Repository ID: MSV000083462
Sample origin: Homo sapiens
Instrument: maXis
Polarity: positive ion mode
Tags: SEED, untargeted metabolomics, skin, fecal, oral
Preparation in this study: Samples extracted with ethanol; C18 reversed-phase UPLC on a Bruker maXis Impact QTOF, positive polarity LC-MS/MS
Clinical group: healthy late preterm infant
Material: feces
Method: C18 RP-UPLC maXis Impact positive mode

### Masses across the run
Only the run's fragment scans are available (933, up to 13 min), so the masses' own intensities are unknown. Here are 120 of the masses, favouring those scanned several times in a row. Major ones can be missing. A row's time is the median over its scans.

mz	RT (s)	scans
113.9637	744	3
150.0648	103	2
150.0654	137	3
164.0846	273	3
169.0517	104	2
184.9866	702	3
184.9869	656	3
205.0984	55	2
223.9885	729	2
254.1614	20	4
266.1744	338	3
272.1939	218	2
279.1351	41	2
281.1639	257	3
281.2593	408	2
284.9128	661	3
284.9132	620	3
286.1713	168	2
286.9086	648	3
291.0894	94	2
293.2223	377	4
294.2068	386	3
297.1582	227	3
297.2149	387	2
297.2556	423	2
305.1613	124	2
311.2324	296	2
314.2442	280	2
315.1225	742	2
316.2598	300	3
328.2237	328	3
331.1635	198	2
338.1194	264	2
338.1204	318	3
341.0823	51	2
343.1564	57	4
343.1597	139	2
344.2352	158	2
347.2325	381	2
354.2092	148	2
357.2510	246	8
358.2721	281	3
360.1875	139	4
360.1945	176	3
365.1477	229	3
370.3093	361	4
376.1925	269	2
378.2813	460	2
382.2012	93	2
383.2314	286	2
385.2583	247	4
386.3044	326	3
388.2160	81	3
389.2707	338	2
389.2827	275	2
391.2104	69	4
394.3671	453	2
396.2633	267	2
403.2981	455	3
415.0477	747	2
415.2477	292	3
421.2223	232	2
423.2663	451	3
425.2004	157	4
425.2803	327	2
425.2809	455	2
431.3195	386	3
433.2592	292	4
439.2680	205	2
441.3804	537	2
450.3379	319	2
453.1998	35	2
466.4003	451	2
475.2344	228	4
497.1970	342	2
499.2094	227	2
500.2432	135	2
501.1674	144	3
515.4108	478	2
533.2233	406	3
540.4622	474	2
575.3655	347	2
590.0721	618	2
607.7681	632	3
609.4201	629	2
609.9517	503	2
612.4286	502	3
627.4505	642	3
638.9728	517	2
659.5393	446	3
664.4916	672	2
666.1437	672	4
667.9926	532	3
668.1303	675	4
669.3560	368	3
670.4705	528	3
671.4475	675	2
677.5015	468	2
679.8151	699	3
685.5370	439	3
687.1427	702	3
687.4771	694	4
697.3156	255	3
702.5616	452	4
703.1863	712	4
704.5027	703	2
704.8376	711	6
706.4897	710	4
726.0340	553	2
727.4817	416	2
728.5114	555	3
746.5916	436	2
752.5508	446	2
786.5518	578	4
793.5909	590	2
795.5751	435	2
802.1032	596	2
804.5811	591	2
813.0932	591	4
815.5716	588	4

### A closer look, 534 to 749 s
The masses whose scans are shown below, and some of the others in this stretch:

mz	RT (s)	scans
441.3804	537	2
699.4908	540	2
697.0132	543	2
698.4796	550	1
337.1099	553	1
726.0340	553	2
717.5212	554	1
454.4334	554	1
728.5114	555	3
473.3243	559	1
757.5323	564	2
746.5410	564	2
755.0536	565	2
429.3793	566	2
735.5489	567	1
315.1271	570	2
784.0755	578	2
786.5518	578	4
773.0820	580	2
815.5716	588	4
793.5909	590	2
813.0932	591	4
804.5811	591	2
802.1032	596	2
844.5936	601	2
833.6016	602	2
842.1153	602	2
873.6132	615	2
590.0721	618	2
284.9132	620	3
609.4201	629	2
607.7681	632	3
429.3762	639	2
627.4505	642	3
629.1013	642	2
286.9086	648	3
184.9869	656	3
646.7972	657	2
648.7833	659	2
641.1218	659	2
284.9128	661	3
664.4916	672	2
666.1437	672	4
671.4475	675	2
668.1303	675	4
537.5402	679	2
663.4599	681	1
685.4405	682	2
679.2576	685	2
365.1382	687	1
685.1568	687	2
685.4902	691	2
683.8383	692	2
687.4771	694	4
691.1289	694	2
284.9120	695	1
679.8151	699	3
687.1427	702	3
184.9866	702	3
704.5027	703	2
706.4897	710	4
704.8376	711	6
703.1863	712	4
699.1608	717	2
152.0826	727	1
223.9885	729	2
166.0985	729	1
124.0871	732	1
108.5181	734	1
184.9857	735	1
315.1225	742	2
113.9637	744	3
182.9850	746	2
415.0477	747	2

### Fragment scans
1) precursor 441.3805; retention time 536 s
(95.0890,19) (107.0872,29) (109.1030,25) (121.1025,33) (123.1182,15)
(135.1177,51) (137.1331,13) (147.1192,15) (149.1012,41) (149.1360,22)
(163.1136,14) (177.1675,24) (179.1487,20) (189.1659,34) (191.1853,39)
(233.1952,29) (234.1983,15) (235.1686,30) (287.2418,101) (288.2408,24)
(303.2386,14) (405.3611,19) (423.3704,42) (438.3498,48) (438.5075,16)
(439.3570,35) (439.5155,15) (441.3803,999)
Neutral losses: H2O to 423.3704, 2 H2O to 405.3611. Low-mass fragments fit 135.1177 C10H15+, 123.1182 C9H15+, 121.1025 C9H13+, 109.1030 C8H13+, 107.0872 C8H11+. No confident formula. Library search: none.

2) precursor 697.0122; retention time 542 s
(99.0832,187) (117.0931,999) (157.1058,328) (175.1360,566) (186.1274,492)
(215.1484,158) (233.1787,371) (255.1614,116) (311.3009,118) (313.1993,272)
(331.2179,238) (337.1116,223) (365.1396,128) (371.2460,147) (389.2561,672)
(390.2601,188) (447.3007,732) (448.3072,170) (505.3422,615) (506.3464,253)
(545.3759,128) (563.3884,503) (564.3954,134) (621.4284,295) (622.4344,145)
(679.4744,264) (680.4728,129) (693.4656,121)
Low-mass fragments fit 117.0931 C6H13O2+. No confident formula. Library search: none.

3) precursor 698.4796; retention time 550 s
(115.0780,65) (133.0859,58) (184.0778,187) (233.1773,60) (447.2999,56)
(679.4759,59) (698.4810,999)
Best ion formula, uncertain: C38H69NO8P+. Confidence 0.65.
Peak formulas, by exact mass:
  184.0778: C12H10NO+
  698.4810: C38H69NO8P+ precursor

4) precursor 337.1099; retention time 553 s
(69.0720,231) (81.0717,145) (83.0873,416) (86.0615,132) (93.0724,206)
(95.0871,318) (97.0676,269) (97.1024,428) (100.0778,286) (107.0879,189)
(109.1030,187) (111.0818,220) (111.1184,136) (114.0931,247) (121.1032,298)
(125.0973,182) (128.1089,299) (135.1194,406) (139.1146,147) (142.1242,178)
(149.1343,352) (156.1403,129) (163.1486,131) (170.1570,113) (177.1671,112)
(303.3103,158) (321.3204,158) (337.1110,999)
Low-mass fragments fit 156.1403 C9H18NO+, 149.1343 C11H17+, 128.1089 C7H14NO+, 121.1032 C9H13+, 114.0931 C6H12NO+, 111.1184 C8H15+, 109.1030 C8H13+, 97.1024 C7H13+, 95.0871 C7H11+, 86.0615 C4H8NO+, 83.0873 C6H11+, 81.0717 C6H9+. No confident formula. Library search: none.

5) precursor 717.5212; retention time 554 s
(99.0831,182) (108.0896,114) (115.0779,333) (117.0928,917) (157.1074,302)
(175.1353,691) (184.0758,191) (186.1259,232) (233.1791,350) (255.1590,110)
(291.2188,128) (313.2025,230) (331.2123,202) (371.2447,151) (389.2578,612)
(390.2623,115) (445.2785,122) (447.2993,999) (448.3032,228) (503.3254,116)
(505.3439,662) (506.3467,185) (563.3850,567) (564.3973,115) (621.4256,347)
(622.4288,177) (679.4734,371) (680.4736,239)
Low-mass fragments fit 117.0928 C6H13O2+. No confident formula. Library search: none.

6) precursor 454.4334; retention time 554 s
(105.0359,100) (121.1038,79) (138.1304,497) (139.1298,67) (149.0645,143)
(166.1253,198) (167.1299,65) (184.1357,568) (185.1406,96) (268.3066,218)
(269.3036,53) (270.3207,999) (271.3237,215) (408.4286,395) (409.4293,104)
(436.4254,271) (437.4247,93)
Neutral losses: H2O to 436.4254, CH2O2 to 408.4286. No confident formula. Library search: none.

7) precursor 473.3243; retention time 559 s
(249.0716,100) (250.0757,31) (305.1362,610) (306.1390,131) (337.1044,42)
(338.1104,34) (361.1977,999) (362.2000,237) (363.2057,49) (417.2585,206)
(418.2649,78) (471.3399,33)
Likely formula C29H45O3P ([M+H]+, ion C29H46O3P+). Much of the strong signal is not assigned to this ion.

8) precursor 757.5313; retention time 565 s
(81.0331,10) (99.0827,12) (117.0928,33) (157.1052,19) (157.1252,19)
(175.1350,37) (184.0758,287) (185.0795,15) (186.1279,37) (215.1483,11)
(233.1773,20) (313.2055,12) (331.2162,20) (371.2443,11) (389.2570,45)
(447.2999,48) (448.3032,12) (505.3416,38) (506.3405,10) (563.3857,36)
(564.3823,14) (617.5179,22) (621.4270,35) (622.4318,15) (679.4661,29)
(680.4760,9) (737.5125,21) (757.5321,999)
Best ion formula, uncertain: C42H75N2NaO6P+. Another ion of the same compound would help confirm this. Confidence 0.81.
Peak formulas, by exact mass:
  117.0928: C6H13O2+
  757.5321: C42H75N2NaO6P+ precursor

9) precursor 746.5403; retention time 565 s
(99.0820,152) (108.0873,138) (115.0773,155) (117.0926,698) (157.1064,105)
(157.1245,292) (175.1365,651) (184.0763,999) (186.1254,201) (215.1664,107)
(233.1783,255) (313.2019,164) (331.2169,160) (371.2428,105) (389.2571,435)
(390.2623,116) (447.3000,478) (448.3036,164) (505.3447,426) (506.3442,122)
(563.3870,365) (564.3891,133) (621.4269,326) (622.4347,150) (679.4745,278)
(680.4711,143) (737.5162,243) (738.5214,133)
Low-mass fragments fit 115.0773 C6H11O2+. No confident formula. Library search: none.

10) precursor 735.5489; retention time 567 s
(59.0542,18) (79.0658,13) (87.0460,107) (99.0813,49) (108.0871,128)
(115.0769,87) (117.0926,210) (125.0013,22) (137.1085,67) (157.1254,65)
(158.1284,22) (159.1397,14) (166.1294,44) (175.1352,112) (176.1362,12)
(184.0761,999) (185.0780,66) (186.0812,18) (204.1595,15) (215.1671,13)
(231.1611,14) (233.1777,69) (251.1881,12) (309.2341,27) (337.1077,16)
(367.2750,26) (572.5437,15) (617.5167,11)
Ion formula C42H76N2O6P+; adduct and structure open. Confidence 0.90.
Peak formulas, by exact mass:
  87.0460: C4H7O2+
  99.0813: C6H11O+
  115.0769: C6H11O2+
  117.0926: C6H13O2+
  184.0761: C12H10NO+

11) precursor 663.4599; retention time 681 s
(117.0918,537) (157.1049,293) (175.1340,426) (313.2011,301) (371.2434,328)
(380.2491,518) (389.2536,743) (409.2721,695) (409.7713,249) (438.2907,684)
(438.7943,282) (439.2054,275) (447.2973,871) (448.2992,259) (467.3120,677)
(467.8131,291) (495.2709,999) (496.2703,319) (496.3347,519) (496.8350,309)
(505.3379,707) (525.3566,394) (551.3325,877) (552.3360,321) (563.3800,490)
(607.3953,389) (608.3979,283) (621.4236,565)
Ion formula C42H64O4P+; adduct and structure open. This scan alone may not settle the call.

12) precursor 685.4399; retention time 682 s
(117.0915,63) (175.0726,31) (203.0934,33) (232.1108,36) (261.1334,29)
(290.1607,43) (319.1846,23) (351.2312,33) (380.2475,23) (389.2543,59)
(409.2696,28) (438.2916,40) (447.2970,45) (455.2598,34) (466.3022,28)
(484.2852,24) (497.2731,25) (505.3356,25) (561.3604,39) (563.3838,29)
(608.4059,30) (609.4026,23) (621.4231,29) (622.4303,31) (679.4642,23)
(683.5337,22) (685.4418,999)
Likely formula C42H63O4P ([M+Na]+, ion C42H63NaO4P+). Another ion of the same compound would help confirm this. Confidence 0.78.
Peak formulas, by exact mass:
  447.2970: C25H45NaO3P+
  685.4418: C42H63NaO4P+ precursor

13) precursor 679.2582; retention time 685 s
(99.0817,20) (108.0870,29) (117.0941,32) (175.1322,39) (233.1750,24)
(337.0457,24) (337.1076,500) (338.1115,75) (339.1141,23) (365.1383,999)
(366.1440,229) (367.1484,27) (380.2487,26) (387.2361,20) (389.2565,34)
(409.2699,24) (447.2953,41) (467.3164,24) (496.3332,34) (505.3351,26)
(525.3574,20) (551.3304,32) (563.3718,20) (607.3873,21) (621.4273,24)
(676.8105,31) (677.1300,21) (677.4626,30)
No confident formula. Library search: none.

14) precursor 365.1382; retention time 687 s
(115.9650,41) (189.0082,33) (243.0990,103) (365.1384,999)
Best ion formula, uncertain: C20H22NaO5+. This scan alone may not settle the call. Confidence 0.86.
Ranked candidates for C20H22O5 [M+Na]+:
  3-(3-benzoyloxypropoxy)propyl benzoate, O=C(OCCCOCCCOC(=O)c1ccccc1)c1ccccc1 (0.05)
  Di(propylene glycol) dibenzoate, CC(COCC(C)OC(=O)c1ccccc1)OC(=O)c1ccccc1 (0.03)
  2-(2-benzoyloxypropoxy)propyl benzoate, CC(COC(=O)c1ccccc1)OCC(C)OC(=O)c1ccccc1 (0.03)
  other (0.89)
Peak formulas, by exact mass:
  243.0990: C13H16NaO3+
  365.1384: C20H22NaO5+ precursor

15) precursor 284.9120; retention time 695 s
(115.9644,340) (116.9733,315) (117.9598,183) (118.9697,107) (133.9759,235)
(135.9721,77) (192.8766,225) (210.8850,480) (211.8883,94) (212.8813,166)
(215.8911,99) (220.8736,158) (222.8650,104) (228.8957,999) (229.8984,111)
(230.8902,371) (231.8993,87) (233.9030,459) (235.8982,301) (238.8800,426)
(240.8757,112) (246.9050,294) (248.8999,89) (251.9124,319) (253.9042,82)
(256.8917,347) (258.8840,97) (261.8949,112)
Reads as inorganic or metal-containing ion. Confidence 0.80.

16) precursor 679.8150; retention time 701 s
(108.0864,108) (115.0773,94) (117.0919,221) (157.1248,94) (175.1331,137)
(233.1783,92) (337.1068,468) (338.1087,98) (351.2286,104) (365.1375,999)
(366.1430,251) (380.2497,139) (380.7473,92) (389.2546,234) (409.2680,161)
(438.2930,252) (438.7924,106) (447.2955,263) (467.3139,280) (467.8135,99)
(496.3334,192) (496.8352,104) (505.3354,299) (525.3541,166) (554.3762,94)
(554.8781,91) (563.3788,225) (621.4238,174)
Low-mass fragments fit 115.0773 C6H11O2+. No confident formula. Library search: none.

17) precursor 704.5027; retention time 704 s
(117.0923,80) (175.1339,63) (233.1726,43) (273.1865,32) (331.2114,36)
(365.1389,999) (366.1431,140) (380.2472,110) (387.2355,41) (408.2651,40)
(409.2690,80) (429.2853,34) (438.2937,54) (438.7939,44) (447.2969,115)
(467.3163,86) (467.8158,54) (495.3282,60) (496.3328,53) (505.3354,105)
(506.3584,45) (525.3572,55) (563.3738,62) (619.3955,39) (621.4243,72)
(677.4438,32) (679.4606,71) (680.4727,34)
Formula candidates: C41H71NO6P+ 0.09. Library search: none.

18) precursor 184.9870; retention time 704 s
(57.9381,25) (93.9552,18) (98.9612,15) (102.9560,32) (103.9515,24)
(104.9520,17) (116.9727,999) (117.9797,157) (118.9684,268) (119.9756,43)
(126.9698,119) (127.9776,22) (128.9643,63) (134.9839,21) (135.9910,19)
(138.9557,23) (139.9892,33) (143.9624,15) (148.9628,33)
Reads as inorganic or metal-containing ion. Confidence 0.80.

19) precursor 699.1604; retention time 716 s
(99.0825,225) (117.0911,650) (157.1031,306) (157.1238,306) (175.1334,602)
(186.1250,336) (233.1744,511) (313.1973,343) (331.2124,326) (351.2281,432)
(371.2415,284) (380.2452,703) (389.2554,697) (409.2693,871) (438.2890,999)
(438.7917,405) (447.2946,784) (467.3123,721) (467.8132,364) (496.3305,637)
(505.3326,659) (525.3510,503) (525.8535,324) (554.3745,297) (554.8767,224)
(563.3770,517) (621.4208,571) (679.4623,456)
Low-mass fragments fit 99.0825 C6H11O+. No confident formula. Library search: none.

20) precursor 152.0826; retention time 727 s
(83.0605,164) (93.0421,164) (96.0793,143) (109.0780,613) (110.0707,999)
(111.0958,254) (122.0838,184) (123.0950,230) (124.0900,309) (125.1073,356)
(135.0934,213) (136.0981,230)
Likely formula C7H9N3O ([M+H]+, ion C7H10N3O+).

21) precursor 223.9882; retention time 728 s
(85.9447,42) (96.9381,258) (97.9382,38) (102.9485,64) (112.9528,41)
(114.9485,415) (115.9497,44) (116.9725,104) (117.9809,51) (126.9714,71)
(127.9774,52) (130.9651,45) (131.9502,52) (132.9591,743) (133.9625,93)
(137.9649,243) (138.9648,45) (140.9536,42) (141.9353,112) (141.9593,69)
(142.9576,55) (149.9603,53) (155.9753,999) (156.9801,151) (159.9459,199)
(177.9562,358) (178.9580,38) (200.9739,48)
Reads as inorganic or metal-containing ion. Confidence 0.80.

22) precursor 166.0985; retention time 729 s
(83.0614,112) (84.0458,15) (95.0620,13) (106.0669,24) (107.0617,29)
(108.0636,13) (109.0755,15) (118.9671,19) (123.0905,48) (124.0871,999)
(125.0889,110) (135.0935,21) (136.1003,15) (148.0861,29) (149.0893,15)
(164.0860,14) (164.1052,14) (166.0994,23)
Likely formula C8H11N3O ([M+H]+, ion C8H12N3O+). Confidence 0.96. Class: Organonitrogen compounds.
Ranked candidates for C8H11N3O [M+H]+:
  N-(4,6-dimethylpyrimidin-2-yl)acetamide, CC(=O)Nc1nc(C)cc(C)n1 (0.05)
  N-(2,5-dimethylpyrimidin-4-yl)acetamide, CC(=O)Nc1nc(C)ncc1C (in silico) (0.05)
  other (0.90)
Peak formulas, by exact mass:
  83.0614: C4H7N2+
  123.0905: C7H11N2+
  124.0871: C6H10N3+
  166.0994: C8H12N3O+ precursor

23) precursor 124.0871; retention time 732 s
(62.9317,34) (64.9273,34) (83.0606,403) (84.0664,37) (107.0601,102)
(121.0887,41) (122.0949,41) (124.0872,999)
Ion formula C6H10N3+; adduct and structure open. Confidence 1.00. Class: Diazines.
Peak formulas, by exact mass:
  83.0606: C4H7N2+
  107.0601: C6H7N2+
  124.0872: C6H10N3+ precursor

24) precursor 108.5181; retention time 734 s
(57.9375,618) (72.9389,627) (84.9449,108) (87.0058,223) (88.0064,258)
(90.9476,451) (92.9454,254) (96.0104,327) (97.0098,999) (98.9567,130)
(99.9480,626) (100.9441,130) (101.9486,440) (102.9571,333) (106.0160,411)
Reads as inorganic or metal-containing ion. This scan alone may not settle the call. Confidence 0.78.

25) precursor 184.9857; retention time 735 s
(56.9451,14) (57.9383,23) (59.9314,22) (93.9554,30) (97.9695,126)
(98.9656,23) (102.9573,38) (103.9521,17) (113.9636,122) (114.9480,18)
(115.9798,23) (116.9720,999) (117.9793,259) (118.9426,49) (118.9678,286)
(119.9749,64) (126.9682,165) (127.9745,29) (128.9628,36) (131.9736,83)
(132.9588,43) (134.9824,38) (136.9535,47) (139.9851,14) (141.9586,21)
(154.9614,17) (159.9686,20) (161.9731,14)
Reads as inorganic or metal-containing ion. Confidence 0.80.

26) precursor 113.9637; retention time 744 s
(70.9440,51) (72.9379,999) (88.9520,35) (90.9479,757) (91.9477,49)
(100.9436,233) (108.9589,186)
Reads as inorganic or metal-containing ion. Confidence 0.80.

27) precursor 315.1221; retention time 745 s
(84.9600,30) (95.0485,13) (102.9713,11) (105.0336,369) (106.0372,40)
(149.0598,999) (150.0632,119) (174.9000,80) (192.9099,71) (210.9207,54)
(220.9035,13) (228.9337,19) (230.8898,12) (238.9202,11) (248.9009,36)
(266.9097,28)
Tentatively Diethylene glycol dibenzoate, O=C(OCCOCCOC(=O)c1ccccc1)c1ccccc1 (C18H18O5, [M+H]+). This scan alone may not settle the call. Confidence 0.57.
Ranked candidates for C18H18O5 [M+H]+:
  Diethylene glycol dibenzoate, O=C(OCCOCCOC(=O)c1ccccc1)c1ccccc1 (0.57)
  other (0.43)
Peak formulas, by exact mass:
  105.0336: C7H5O+
  149.0598: C9H9O2+

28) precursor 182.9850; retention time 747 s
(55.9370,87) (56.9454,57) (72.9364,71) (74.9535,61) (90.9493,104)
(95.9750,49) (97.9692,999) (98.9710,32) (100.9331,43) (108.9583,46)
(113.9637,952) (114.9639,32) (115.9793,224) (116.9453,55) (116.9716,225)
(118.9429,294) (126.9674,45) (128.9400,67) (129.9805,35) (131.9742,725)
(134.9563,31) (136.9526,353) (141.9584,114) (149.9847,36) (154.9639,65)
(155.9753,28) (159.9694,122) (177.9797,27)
Reads as inorganic or metal-containing ion. Confidence 0.80.

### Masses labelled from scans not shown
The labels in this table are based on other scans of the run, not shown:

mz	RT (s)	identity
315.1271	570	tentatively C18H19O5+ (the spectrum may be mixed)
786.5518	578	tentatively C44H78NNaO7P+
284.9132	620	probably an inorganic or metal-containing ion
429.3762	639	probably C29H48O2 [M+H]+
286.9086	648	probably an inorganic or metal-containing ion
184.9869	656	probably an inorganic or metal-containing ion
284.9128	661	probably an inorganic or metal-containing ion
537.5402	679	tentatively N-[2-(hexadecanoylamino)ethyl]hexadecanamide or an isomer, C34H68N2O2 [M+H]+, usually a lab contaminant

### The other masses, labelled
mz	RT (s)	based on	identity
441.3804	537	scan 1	not assigned
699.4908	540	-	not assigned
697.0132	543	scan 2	not assigned
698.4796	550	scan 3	tentatively C38H69NO8P+
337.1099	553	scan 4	not assigned
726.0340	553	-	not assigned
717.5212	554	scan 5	not assigned
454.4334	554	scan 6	not assigned
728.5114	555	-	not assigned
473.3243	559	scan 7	probably C29H45O3P [M+H]+ (the spectrum may be mixed)
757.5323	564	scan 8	tentatively C42H75N2NaO6P+
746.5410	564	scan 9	not assigned
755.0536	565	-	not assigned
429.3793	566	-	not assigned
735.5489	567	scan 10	C42H76N2O6P+
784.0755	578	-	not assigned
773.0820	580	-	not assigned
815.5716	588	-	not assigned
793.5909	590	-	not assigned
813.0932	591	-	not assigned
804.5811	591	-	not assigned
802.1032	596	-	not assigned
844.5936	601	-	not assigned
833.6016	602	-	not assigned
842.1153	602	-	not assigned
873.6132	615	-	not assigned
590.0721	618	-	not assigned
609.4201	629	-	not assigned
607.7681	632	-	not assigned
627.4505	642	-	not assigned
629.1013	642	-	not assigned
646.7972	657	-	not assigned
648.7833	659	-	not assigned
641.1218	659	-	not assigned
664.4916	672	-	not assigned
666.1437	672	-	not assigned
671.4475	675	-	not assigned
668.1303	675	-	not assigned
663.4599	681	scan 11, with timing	probably [M+H]+ of the molecule that gives 685.4405 (C42H63O4P)
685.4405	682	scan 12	probably C42H63O4P [M+Na]+
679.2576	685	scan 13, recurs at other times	not assigned (perhaps background, or a peak's tail)
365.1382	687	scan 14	tentatively C20H22NaO5+
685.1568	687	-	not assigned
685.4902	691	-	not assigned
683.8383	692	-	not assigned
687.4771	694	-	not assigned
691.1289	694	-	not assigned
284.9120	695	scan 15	probably an inorganic or metal-containing ion
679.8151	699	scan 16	not assigned
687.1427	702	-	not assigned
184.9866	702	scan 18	probably an inorganic or metal-containing ion
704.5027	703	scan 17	not assigned
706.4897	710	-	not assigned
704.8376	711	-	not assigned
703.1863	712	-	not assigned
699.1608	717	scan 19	not assigned
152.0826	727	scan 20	probably C7H9N3O [M+H]+
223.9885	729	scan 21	probably an inorganic or metal-containing ion
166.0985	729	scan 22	probably C8H11N3O [M+H]+
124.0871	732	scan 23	C6H10N3+
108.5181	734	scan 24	probably an inorganic or metal-containing ion
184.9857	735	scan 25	probably an inorganic or metal-containing ion
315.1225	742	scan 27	tentatively Diethylene glycol dibenzoate, C18H18O5 [M+H]+, usually a lab contaminant
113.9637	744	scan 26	probably an inorganic or metal-containing ion
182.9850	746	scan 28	probably an inorganic or metal-containing ion
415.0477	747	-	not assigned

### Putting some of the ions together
- At 682 s, 2 masses probably come from one molecule, C42H63O4P: 685.4405 [M+Na]+ and 663.4599 [M+H]+.